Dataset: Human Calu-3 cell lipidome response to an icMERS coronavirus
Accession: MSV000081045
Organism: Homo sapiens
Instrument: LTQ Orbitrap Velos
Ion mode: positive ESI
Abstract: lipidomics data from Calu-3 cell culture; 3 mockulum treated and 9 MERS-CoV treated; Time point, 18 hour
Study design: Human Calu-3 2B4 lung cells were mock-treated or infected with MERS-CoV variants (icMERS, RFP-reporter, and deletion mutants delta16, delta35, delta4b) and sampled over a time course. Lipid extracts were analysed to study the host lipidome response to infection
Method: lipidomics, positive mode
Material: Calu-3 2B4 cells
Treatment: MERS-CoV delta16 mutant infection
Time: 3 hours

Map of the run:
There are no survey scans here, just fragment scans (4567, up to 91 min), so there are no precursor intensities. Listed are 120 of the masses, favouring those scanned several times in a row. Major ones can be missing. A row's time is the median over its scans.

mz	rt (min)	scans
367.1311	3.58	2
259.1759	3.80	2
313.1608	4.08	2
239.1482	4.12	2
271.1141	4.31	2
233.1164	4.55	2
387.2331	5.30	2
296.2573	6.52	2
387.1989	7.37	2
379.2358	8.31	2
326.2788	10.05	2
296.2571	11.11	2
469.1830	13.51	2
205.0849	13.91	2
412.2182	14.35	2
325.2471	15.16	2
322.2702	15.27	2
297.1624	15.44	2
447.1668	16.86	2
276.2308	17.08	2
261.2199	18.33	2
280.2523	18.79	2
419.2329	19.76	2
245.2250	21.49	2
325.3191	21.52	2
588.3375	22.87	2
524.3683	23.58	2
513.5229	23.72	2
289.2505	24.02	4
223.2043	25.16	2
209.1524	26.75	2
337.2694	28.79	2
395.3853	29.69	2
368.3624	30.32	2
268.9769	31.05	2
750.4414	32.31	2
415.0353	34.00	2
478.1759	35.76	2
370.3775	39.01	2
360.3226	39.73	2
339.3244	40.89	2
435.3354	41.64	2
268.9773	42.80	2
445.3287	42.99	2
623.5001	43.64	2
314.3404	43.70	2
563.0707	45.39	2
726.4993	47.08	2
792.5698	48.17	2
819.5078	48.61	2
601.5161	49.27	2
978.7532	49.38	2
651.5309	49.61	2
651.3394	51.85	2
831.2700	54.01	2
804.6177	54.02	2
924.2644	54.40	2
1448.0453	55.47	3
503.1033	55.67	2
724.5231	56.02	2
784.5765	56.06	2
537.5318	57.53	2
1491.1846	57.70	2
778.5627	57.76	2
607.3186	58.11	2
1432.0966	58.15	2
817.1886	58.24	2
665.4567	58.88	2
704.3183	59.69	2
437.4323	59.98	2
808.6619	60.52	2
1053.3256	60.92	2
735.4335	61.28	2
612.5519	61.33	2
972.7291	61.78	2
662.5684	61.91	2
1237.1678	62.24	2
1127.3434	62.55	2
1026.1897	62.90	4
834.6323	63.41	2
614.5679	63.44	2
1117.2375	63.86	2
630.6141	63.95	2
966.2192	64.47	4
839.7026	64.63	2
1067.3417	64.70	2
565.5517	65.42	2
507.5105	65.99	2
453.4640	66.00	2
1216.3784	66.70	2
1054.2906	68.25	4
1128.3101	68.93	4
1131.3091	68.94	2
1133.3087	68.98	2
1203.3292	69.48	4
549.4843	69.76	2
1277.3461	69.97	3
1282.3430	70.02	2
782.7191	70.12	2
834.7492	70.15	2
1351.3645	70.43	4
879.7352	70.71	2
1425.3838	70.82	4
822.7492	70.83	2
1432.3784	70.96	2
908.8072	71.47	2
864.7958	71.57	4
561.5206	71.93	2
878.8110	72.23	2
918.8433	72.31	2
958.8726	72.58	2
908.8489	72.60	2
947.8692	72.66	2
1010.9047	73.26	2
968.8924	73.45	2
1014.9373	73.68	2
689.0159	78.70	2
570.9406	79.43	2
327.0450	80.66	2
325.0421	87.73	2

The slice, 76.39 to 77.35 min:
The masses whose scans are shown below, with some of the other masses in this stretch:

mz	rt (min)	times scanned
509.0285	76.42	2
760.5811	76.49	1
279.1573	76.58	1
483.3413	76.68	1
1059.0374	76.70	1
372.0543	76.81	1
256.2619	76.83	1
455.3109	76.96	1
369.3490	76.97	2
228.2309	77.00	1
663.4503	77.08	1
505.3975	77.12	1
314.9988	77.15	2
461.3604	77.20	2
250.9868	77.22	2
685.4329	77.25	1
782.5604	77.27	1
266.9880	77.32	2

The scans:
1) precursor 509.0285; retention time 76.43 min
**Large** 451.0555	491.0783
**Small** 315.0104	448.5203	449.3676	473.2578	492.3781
Reads as inorganic or metal-containing ion. This scan alone may not settle the call.

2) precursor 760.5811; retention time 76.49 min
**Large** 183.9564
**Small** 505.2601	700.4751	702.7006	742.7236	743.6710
Composition C42H83NO8P+; not identified further. This scan alone may not settle the call.

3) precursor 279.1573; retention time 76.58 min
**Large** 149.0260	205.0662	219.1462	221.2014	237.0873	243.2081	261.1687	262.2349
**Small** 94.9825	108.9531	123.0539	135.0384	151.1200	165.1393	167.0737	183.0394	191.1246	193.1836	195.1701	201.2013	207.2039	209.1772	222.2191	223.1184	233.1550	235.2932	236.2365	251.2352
Composition C16H23O4+; not identified further. This scan alone may not settle the call. Some main peaks are unassigned, so the spectrum may be mixed.

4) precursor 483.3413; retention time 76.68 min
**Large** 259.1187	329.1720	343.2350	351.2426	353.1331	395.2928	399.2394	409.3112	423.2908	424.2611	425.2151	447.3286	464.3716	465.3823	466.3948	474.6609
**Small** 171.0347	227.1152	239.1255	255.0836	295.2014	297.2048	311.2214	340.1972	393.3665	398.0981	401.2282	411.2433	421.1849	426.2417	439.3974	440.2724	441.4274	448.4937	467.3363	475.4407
Best ion formula, uncertain: C29H48NaO4+. This ion alone may not settle the call.

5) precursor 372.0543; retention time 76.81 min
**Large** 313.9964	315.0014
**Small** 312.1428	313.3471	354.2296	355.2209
Reads as inorganic or metal-containing ion. This scan alone may not settle the call.

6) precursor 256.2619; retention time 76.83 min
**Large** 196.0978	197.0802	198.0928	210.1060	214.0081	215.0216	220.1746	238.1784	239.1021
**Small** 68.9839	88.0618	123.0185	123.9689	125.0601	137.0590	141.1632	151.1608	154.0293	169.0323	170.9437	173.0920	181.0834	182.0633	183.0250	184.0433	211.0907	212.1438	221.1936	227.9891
Best ion formula, uncertain: C16H34NO+. Some main peaks are unassigned, so the spectrum may be mixed.

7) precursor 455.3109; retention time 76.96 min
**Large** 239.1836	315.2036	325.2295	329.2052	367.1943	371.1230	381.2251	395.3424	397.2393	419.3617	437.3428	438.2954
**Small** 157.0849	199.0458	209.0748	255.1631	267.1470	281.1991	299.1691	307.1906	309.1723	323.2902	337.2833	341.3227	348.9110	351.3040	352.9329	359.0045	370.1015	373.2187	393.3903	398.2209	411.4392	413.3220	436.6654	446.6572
Best ion formula, uncertain: C27H44NaO4+. This ion alone may not settle the call.

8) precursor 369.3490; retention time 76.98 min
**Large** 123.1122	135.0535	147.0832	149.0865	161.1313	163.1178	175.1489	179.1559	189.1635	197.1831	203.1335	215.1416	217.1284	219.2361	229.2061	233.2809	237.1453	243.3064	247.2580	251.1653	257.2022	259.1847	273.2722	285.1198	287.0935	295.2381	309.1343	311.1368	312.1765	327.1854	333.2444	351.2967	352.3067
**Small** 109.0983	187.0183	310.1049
Composition C27H45+; not identified further. This scan alone may not settle the call. Some main peaks are unassigned, so the spectrum may be mixed.

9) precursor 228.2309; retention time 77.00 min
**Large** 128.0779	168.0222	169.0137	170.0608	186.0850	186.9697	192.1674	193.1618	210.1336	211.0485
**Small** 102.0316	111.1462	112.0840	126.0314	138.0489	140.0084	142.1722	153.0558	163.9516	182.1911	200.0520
Best ion formula, uncertain: C14H30NO+. This scan alone may not settle the call. Some main peaks are unassigned, so the spectrum may be mixed.

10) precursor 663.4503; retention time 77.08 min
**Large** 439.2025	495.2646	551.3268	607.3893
[M+H]+ of C42H63O4P; best candidate, uncertain: Tris(2,4-di-tert-butylphenyl)phosphate, CC(C)(C)c1ccc(OP(=O)(Oc2ccc(C(C)(C)C)cc2C(C)(C)C)Oc2ccc(C(C)(C)C)cc2C(C)(C)C)c(C(C)(C)C)c1. Likely class: Organic phosphoric acids and derivatives.
Annotated peaks:
  439.2025 = C26H32O4P+
  495.2646 = C30H40O4P+
  551.3268 = C34H48O4P+
  607.3893 = C38H56O4P+ loss of C4H8
Ranked candidates for C42H63O4P [M+H]+:
  Tris(2,4-di-tert-butylphenyl)phosphate, CC(C)(C)c1ccc(OP(=O)(Oc2ccc(C(C)(C)C)cc2C(C)(C)C)Oc2ccc(C(C)(C)C)cc2C(C)(C)C)c(C(C)(C)C)c1: 54%
  tris(3,5-ditert-butylphenyl) phosphate, CC(C)(C)c1cc(OP(=O)(Oc2cc(C(C)(C)C)cc(C(C)(C)C)c2)Oc2cc(C(C)(C)C)cc(C(C)(C)C)c2)cc(C(C)(C)C)c1: 4%
  other: 42%

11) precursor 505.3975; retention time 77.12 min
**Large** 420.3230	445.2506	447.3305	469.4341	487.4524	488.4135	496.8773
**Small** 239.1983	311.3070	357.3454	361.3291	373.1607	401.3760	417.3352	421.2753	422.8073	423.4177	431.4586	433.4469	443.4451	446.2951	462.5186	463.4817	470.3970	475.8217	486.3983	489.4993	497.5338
Best ion formula, uncertain: C30H53N2O4+. This scan alone may not settle the call.

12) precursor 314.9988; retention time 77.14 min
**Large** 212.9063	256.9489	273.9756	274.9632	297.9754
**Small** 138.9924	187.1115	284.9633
Reads as inorganic or metal-containing ion.

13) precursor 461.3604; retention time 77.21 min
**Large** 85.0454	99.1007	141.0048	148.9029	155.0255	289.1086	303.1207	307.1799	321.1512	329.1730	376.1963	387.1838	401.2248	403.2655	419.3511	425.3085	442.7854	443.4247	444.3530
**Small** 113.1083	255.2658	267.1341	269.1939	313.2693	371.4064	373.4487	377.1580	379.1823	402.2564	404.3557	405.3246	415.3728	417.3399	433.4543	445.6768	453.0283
Best ion formula, uncertain: C29H49O4+. This scan alone may not settle the call. Some main peaks are unassigned, so the spectrum may be mixed.

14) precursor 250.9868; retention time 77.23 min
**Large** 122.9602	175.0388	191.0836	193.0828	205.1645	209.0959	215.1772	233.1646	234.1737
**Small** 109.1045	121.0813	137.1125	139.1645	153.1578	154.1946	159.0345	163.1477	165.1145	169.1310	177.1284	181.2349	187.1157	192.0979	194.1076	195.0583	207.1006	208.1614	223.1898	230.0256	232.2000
Reads as inorganic or metal-containing ion. This scan alone may not settle the call.

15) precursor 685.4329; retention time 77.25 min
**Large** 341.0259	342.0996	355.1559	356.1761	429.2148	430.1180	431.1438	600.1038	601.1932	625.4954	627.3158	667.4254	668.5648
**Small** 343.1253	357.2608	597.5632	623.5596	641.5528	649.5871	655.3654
Composition C42H63NaO4P+; not identified further. This ion alone may not settle the call.

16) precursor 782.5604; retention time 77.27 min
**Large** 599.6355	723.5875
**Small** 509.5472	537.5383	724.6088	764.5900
Composition C42H82NNaO8P+; not identified further. This scan alone may not settle the call. Some main peaks are unassigned, so the spectrum may be mixed.

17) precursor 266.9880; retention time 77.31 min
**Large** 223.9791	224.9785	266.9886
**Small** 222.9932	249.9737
Reads as inorganic or metal-containing ion.

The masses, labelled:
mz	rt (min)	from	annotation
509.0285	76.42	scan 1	probably an inorganic or metal-containing ion
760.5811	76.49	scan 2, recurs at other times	probably C42H83NO8P+ (perhaps background, or a peak's tail)
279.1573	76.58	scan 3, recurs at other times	probably C16H23O4+ (the spectrum may be mixed) (perhaps background, or a peak's tail)
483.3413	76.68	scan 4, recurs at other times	tentatively C29H48NaO4+ (perhaps background, or a peak's tail)
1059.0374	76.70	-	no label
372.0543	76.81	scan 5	probably an inorganic or metal-containing ion
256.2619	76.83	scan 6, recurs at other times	tentatively C16H34NO+ (the spectrum may be mixed) (perhaps background, or a peak's tail)
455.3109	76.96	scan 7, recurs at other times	tentatively C27H44NaO4+ (perhaps background, or a peak's tail)
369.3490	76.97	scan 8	probably C27H45+ (the spectrum may be mixed)
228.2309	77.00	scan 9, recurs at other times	tentatively C14H30NO+ (the spectrum may be mixed) (perhaps background, or a peak's tail)
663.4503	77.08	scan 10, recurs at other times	tentatively Tris(2,4-di-tert-butylphenyl)phosphate, C42H63O4P [M+H]+, usually a lab contaminant (perhaps background, or a peak's tail)
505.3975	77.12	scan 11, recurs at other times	tentatively C30H53N2O4+ (perhaps background, or a peak's tail)
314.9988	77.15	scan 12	probably an inorganic or metal-containing ion
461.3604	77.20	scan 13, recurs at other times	tentatively C29H49O4+ (the spectrum may be mixed) (perhaps background, or a peak's tail)
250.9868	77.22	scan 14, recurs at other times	probably an inorganic or metal-containing ion (perhaps background, or a peak's tail)
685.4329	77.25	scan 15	probably C42H63NaO4P+
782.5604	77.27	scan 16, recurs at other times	probably C42H82NNaO8P+ (the spectrum may be mixed) (perhaps background, or a peak's tail)
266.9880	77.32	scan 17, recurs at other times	probably an inorganic or metal-containing ion (perhaps background, or a peak's tail)